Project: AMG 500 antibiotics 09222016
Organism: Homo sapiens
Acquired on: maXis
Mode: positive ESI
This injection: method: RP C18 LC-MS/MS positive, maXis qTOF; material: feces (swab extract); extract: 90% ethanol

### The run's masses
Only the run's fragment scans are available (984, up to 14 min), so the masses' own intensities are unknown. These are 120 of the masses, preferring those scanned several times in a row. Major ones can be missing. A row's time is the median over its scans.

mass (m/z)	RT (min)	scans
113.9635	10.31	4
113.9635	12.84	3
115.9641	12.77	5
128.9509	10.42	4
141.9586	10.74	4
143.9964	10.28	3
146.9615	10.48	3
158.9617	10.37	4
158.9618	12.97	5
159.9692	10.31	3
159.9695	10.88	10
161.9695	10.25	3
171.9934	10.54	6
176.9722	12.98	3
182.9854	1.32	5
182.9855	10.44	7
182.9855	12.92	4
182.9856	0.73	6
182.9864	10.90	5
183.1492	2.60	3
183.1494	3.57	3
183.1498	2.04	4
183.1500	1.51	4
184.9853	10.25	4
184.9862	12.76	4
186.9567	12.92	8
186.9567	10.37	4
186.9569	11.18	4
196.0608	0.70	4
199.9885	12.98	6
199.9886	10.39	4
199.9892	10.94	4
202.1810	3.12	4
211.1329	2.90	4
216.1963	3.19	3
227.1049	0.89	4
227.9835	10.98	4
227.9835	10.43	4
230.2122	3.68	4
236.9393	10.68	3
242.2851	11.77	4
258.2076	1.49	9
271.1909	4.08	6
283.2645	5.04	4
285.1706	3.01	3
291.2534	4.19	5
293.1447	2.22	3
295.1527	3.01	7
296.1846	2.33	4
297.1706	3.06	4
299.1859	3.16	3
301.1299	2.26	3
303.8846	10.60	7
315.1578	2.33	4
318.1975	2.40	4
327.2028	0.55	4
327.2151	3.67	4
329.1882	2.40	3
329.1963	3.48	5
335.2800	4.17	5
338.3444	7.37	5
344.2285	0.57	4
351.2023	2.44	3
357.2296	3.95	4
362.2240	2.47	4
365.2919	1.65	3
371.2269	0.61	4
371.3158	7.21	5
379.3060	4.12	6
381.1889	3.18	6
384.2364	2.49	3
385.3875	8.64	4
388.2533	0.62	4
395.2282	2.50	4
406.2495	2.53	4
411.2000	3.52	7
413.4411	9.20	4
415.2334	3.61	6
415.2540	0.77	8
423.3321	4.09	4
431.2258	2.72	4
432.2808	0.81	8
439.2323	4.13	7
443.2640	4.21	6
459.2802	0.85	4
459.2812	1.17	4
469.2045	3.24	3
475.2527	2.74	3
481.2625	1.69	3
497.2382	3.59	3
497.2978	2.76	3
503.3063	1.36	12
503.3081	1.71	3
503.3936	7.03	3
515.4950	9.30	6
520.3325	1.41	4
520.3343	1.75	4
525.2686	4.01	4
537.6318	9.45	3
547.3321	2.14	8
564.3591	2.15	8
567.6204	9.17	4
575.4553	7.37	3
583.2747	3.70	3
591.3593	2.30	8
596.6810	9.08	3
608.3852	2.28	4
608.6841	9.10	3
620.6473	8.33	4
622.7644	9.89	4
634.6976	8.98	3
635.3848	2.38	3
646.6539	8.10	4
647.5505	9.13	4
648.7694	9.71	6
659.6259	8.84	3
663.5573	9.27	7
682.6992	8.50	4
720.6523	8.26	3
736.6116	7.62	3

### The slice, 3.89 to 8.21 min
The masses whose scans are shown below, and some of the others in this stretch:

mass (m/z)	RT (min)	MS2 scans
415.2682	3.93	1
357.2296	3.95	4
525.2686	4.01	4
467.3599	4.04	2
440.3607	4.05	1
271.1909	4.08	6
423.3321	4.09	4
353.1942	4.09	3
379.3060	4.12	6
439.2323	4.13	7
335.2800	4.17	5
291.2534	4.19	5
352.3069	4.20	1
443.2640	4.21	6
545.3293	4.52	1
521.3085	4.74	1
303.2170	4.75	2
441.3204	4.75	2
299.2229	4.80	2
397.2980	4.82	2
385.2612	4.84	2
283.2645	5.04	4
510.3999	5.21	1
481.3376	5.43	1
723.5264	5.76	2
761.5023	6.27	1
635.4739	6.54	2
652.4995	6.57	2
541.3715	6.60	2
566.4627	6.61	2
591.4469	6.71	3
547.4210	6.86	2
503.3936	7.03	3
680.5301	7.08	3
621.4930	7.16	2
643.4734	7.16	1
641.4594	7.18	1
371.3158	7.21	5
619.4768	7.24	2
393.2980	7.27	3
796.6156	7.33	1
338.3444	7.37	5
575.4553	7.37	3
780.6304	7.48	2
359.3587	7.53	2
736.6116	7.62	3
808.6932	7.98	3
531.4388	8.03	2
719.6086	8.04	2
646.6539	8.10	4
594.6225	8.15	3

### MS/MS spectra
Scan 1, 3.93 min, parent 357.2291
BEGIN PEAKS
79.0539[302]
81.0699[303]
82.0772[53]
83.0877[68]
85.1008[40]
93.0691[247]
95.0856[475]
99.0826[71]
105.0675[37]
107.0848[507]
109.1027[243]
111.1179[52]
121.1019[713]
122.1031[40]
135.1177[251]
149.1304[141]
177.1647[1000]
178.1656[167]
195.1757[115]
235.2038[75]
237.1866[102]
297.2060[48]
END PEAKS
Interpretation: Ion C19H33O6+, likely [M+H]+ of C19H32O6; structure open.
Fragment ions: 79.0539: C6H7+ | 81.0699: C6H9+ | 85.1008: C6H13+ | 93.0691: C7H9+ | 95.0856: C7H11+ | 107.0848: C8H11+ | 121.1019: C9H13+ | 135.1177: C10H15+ | 177.1647: C13H21+ | 297.2060: C17H29O4+

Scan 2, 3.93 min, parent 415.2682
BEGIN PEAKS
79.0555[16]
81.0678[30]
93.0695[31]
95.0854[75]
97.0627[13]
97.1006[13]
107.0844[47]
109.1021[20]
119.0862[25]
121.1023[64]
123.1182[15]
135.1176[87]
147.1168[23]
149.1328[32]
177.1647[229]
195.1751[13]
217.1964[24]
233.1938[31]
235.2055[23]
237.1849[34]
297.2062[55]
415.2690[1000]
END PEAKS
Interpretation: Precursor loses C6H12O6 to 235.2055. By mass alone: 149.1328 C11H17+, 147.1168 C11H15+, 135.1176 C10H15+, 119.0862 C9H11+, 109.1021 C8H13+, 97.1006 C7H13+, 95.0854 C7H11+, 93.0695 C7H9+.

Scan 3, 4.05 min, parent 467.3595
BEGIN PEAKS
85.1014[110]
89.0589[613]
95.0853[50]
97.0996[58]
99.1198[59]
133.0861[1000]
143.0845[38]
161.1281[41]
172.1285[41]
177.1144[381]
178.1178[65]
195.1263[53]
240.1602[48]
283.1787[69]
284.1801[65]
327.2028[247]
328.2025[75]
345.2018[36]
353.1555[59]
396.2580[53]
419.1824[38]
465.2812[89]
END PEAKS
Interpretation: Ion C24H51O8+, likely [M+H]+ of C24H50O8; structure open. A better scan would help confirm this.
Fragment ions: 85.1014: C6H13+ | 89.0589: C4H9O2+ | 95.0853: C7H11+ | 133.0861: C6H13O3+ | 327.2028: C14H31O8+
Ranked candidates for C24H50O8 [M+H]+: CCCCCCCCCCOCCOCCOCCOCCOCCOCCOCCO (13%) | OCCOCCOCCOCCCCCCCCCCCCOCCOCCOCCO (5%) | not listed (82%)

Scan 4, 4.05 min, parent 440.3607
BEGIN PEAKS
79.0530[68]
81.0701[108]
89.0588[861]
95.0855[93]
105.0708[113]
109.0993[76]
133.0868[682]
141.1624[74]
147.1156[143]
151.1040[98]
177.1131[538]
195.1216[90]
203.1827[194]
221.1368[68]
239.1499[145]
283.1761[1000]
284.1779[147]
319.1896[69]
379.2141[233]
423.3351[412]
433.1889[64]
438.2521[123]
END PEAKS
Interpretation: Ion C22H50NO7+, likely [M+NH4]+ of C22H46O7; structure open.
Fragment ions: 81.0701: C6H9+ | 89.0588: C4H9O2+ | 95.0855: C7H11+ | 105.0708: C8H9+ | 133.0868: C6H13O3+ | 177.1131: C8H17O4+ | 195.1216: C8H19O5+ | 221.1368: C10H21O5+ | 239.1499: C10H23O6+ | 283.1761: C12H27O7+
Ranked candidates for C22H46O7 [M+NH4]+: CCCCCCCCCCOCCOCCOCCOCCOCCOCCO (19%) | CCCCCCCC(C)COCCOCCOCCOCCOCCOCCO (4%) | not listed (77%)

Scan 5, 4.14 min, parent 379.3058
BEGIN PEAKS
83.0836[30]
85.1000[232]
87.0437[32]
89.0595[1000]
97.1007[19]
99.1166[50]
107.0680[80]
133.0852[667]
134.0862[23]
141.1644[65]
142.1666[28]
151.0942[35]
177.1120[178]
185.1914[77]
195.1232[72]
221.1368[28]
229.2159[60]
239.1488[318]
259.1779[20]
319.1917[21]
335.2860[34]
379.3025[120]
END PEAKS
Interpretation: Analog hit: Laureth-5 | CCCCCCCCCCCCOCCOCCOCCOCCOCCO | [M+H]+ | delta -28.0313 | -C2H4. 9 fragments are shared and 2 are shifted. So [M+H]+ of C20H42O6. Suggests C2H4 fewer (chain two carbons shorter). The link is tentative.
Fragment ions: 89.0595: C4H9O2+ | 97.1007: C7H13+ | 99.1166: C7H15+ | 133.0852: C6H13O3+ | 141.1644: C10H21+ | 177.1120: C8H17O4+ | 195.1232: C8H19O5+ | 239.1488: C10H23O6+ | 379.3025: C20H43O6+ (precursor)

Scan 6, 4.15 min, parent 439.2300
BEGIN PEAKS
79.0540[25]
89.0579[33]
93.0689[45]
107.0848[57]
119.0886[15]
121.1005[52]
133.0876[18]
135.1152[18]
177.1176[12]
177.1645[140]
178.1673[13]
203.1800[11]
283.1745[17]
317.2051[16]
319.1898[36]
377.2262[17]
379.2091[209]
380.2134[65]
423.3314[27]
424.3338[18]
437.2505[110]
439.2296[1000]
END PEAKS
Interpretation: Ion C21H36NaO8+, likely [M+Na]+ of C21H36O8; structure open.
Fragment ions: 79.0540: C6H7+ | 93.0689: C7H9+ | 107.0848: C8H11+ | 121.1005: C9H13+ | 177.1645: C13H21+ | 203.1800: C15H23+ | 283.1745: C12H27O7+ | 379.2091: C19H32NaO6+ | 439.2296: C21H36NaO8+ (precursor)

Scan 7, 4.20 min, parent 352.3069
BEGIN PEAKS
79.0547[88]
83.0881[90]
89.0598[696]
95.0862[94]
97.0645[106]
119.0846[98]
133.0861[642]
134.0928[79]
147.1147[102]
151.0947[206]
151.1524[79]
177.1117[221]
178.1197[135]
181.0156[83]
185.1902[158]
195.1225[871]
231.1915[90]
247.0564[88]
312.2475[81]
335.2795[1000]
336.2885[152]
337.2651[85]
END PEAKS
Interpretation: Ion C18H42NO5+, likely [M+NH4]+ of C18H38O5; structure open.
Fragment ions: 79.0547: C6H7+ | 95.0862: C7H11+ | 97.0645: C6H9O+ | 119.0846: C9H11+ | 185.1902: C12H25O+ | 195.1225: C8H19O5+ | 335.2795: C18H39O5+
Ranked candidates for C18H38O5 [M+NH4]+: 2-[2-[2-(2-decoxyethoxy)ethoxy]ethoxy]ethanol, CCCCCCCCCCOCCOCCOCCOCCO (49%) | 2-[2-[2-[2-(2-methylnonoxy)ethoxy]ethoxy]ethoxy]ethanol, CCCCCCCC(C)COCCOCCOCCOCCO (6%) | 2-[2-[2-[2-(8-methylnonoxy)ethoxy]ethoxy]ethoxy]ethanol, CC(C)CCCCCCCOCCOCCOCCOCCO (6%) | 2-[2-[2-[2-(2-propylheptoxy)ethoxy]ethoxy]ethoxy]ethanol, CCCCCC(CCC)COCCOCCOCCOCCO (4%) | not listed (35%)

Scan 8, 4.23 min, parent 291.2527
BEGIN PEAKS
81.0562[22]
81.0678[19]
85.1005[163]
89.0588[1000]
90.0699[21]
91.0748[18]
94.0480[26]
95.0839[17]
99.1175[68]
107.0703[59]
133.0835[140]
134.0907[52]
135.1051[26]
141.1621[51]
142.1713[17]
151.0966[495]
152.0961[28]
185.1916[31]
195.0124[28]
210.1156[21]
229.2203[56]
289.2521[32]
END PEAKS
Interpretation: Ion C16H35O4+, likely [M+H]+ of C16H34O4; structure open. Likely class: Organooxygen compounds.
Fragment ions: 85.1005: C6H13+ | 99.1175: C7H15+ | 107.0703: C4H11O3+ | 151.0966: C6H15O4+

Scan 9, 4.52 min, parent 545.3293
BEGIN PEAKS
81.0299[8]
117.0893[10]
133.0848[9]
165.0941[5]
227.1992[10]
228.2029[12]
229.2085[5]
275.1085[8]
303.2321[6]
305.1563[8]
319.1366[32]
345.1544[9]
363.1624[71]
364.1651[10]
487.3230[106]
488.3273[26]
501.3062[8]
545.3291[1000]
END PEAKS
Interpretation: [M+Na]+ of C26H50O10; a weak lead is CCCCCCCCCCCC(=O)OCCOCCOCCOCCOCCOCCOCC(=O)O or something close to it.
Fragment ions: 133.0848: C6H13O3+ | 227.1992: C14H27O2+ | 275.1085: C10H20NaO7+ | 305.1563: C12H26NaO7+ | 545.3291: C26H50NaO10+ (precursor)

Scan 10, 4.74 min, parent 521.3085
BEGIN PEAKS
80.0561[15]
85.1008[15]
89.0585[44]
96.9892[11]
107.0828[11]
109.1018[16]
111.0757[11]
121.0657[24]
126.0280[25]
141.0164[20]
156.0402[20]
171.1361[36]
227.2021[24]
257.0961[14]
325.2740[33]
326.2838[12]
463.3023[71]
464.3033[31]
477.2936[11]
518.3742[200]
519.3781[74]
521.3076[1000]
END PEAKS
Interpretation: By mass alone: 121.0657 C8H9O+, 109.1018 C8H13+, 85.1008 C6H13+.

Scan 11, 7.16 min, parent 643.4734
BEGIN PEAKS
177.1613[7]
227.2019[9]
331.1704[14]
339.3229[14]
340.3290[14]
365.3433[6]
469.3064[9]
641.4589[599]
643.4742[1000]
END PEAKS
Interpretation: Ion C34H68NaO9+, likely [M+Na]+ of C34H68O9; structure open.

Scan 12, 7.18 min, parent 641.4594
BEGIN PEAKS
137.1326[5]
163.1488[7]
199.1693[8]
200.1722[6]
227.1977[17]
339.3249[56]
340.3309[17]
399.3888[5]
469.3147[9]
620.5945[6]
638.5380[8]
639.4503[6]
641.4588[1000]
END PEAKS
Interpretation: Ion formula probably C34H66NaO9+. This ion alone may not settle the call.
Fragment ions: 137.1326: C10H17+ | 163.1488: C12H19+ | 199.1693: C12H23O2+ | 339.3249: C22H43O2+ | 469.3147: C24H46NaO7+ | 641.4588: C34H66NaO9+ (precursor)

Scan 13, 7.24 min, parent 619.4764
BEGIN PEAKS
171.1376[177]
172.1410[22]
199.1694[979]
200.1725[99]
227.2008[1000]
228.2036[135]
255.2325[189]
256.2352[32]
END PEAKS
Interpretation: [M+H]+ of C34H66O9; probably CCCCCCCCCCCC(=O)OCCOCCOCCOCCOCCOCCOC(=O)CCCCCCCCC or a near isomer.
Fragment ions: 171.1376: C10H19O2+ | 199.1694: C12H23O2+ | 227.2008: C14H27O2+ | 255.2325: C16H31O2+

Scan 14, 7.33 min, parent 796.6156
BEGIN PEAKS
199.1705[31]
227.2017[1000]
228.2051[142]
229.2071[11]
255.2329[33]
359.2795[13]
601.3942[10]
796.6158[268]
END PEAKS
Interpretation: [M+NH4]+ of C42H82O12; a weak lead is CCCCCCCCCCCC(=O)OCCOCCOCCOCCOCCOCCOCCOCCOCCOC(=O)CCCCCCCCCCC or something close to it.
Fragment ions: 227.2017: C14H27O2+ | 796.6158: C42H86NO12+ (precursor)

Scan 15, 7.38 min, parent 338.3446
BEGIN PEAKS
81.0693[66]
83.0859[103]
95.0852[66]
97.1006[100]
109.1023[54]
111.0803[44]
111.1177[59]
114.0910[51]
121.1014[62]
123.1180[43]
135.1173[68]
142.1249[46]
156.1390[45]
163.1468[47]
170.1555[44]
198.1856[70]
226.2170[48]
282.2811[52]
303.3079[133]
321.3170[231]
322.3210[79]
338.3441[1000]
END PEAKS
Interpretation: Precursor loses NH3 to 321.3170, H2O + NH3 to 303.3079, C4H8 to 282.2811. By mass alone: 156.1390 C9H18NO+, 135.1173 C10H15+, 121.1014 C9H13+, 111.1177 C8H15+, 97.1006 C7H13+, 95.0852 C7H11+, 83.0859 C6H11+, 81.0693 C6H9+.

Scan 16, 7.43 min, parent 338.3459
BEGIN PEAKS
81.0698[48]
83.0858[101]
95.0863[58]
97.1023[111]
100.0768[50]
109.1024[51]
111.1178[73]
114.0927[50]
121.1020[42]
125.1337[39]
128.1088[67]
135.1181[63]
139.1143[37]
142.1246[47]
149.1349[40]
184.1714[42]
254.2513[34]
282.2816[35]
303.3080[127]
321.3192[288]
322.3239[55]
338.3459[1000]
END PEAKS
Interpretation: Precursor loses NH3 to 321.3192, H2O + NH3 to 303.3080, C4H8 to 282.2816. By mass alone: 121.1020 C9H13+, 111.1178 C8H15+, 95.0863 C7H11+, 83.0858 C6H11+, 81.0698 C6H9+.

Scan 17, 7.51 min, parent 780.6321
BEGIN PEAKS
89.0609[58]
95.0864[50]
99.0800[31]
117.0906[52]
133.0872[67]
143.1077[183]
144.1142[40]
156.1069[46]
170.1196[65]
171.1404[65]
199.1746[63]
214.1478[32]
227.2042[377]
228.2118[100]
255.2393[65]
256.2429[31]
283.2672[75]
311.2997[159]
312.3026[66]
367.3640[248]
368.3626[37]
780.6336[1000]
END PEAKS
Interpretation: Ion formula probably C44H87NNaO8+. This ion alone may not settle the call.

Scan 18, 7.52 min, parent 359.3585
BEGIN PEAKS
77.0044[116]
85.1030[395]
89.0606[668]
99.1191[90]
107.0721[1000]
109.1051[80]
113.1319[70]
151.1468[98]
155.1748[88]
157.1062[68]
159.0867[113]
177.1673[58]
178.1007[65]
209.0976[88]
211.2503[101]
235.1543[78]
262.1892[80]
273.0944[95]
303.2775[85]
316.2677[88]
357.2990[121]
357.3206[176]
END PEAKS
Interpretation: By mass alone: 113.1319 C8H17+, 89.0606 C4H9O2+. Possible markers: 89.0606 (polyethylene glycol unit).

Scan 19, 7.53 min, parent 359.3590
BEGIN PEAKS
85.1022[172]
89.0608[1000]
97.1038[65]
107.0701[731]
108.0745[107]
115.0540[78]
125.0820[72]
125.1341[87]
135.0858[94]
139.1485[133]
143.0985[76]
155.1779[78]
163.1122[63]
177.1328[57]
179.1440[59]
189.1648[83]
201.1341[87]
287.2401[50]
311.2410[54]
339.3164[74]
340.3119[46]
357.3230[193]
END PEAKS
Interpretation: By mass alone: 139.1485 C10H19+, 115.0540 C9H7+, 107.0701 C4H11O3+.

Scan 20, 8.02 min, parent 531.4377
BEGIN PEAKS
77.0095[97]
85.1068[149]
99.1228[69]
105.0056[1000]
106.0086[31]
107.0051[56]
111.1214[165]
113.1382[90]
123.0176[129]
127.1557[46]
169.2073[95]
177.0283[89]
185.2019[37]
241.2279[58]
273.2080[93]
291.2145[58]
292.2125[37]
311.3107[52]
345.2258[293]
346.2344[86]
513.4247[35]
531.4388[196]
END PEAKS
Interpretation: Ranked ion formulas (unconfirmed): C29H59N2O6+, score 0.71. Top candidate: [M+H]+ of C29H58N2O6. If C29H59N2O6+: fragment formulas: 345.2258 C18H33O6+, 291.2145 C15H31O5+, 241.2279 C14H29N2O+.

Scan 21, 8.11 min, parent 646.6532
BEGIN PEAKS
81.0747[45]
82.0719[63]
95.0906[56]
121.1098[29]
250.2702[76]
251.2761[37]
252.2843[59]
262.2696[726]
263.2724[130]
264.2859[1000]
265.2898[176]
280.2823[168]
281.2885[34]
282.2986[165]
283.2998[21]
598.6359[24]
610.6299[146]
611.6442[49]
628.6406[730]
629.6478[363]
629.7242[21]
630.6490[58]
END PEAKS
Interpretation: Precursor loses H2O to 628.6406, 2 H2O to 610.6299.

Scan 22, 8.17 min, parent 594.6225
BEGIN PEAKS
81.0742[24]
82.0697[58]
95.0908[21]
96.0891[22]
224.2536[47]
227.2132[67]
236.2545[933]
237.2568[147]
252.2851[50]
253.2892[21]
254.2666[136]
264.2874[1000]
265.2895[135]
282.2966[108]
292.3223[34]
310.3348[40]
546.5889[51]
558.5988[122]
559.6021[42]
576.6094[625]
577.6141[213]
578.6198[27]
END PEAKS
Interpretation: Precursor loses H2O to 576.6094, 2 H2O to 558.5988.

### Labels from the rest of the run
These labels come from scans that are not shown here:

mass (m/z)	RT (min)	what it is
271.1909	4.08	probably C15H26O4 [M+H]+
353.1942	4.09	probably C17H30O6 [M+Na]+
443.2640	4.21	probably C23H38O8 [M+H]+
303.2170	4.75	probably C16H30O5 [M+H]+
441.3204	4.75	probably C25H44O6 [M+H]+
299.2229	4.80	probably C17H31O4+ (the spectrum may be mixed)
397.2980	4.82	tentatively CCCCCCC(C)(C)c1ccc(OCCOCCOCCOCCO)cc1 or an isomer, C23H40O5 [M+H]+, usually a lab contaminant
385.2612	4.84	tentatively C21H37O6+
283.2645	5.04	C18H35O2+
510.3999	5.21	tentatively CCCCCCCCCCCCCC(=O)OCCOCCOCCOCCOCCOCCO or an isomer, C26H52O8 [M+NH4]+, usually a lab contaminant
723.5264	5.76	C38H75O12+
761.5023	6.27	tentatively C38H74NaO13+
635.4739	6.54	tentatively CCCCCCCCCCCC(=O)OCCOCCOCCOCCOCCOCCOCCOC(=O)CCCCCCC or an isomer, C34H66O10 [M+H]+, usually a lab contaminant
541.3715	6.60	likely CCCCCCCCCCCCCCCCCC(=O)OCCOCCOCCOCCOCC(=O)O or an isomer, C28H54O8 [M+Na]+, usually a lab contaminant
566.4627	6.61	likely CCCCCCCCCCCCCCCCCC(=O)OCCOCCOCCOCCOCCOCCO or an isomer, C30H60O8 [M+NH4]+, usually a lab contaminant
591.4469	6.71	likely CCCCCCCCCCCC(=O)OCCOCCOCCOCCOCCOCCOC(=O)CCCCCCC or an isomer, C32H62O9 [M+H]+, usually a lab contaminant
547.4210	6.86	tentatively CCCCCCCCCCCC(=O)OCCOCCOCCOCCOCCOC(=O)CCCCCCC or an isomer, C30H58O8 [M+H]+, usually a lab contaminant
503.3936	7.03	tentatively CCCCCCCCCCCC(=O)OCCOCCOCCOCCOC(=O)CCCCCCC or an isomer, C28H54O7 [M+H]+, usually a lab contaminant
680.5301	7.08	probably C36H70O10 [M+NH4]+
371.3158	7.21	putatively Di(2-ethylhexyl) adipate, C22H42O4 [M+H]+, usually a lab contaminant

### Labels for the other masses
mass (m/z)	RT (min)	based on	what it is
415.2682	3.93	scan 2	not assigned
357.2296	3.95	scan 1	probably C19H32O6 [M+H]+
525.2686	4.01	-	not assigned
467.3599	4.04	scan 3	probably C24H50O8 [M+H]+, in a PEG-type series, so probably a contaminant
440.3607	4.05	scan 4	probably C22H46O7 [M+NH4]+
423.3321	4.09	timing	probably [M+H]+ of the molecule that gives 440.3607 (C22H46O7)
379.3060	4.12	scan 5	probably C20H42O6 [M+H]+, in a PEG-type series, so probably a contaminant
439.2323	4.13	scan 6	probably C21H36O8 [M+Na]+
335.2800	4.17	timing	probably [M+H]+ of the molecule that gives 352.3069 (C18H38O5)
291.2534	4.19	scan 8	probably C16H34O4 [M+H]+, in a PEG-type series, so probably a contaminant
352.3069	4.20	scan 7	probably C18H38O5 [M+NH4]+
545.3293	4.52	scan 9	tentatively CCCCCCCCCCCC(=O)OCCOCCOCCOCCOCCOCCOCC(=O)O or an isomer, C26H50O10 [M+Na]+, usually a lab contaminant
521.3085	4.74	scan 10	not assigned
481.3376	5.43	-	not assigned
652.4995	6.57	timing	probably [M+NH4]+ of the molecule that gives 635.4739 (C34H66O10), usually a lab contaminant
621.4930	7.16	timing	probably [M+H]+ of the molecule that gives 643.4734 (C34H68O9)
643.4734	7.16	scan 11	probably C34H68O9 [M+Na]+
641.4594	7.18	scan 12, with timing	probably [M+Na]+ of the molecule that gives 619.4768 (C34H66O9), usually a lab contaminant
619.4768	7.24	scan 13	likely CCCCCCCCCCCC(=O)OCCOCCOCCOCCOCCOCCOC(=O)CCCCCCCCC or an isomer, C34H66O9 [M+H]+, usually a lab contaminant
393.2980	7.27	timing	probably [M+Na]+ of the molecule that gives 371.3158 (putatively Di(2-ethylhexyl) adipate), usually a lab contaminant
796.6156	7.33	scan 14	tentatively CCCCCCCCCCCC(=O)OCCOCCOCCOCCOCCOCCOCCOCCOCCOC(=O)CCCCCCCCCCC or an isomer, C42H82O12 [M+NH4]+, usually a lab contaminant
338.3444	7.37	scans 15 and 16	not assigned
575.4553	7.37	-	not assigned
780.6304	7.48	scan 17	tentatively C44H87NNaO8+
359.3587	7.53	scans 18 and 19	not assigned
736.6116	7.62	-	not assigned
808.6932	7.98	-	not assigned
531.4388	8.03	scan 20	not assigned
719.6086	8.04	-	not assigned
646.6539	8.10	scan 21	not assigned
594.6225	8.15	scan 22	not assigned

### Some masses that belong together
- At 4.05 min, 2 masses probably come from one molecule, C22H46O7: 440.3607 [M+NH4]+ and 423.3321 [M+H]+.
- At 4.20 min, 2 masses probably come from one molecule, C18H38O5: 352.3069 [M+NH4]+ and 335.2800 [M+H]+.
- At 6.54 min, 2 masses probably come from one molecule, tentatively CCCCCCCCCCCC(=O)OCCOCCOCCOCCOCCOCCOCCOC(=O)CCCCCCC or an isomer (C34H66O10), usually a lab contaminant: 635.4739 [M+H]+ and 652.4995 [M+NH4]+.
- At 7.16 min, 2 masses probably come from one molecule, C34H68O9: 643.4734 [M+Na]+ and 621.4930 [M+H]+.
- At 7.21 min, 2 masses probably come from one molecule, putatively Di(2-ethylhexyl) adipate (C22H42O4), usually a lab contaminant: 371.3158 [M+H]+ and 393.2980 [M+Na]+.
- At 7.24 min, 2 masses probably come from one molecule, likely CCCCCCCCCCCC(=O)OCCOCCOCCOCCOCCOCCOC(=O)CCCCCCCCC or an isomer (C34H66O9), usually a lab contaminant: 619.4768 [M+H]+ and 641.4594 [M+Na]+.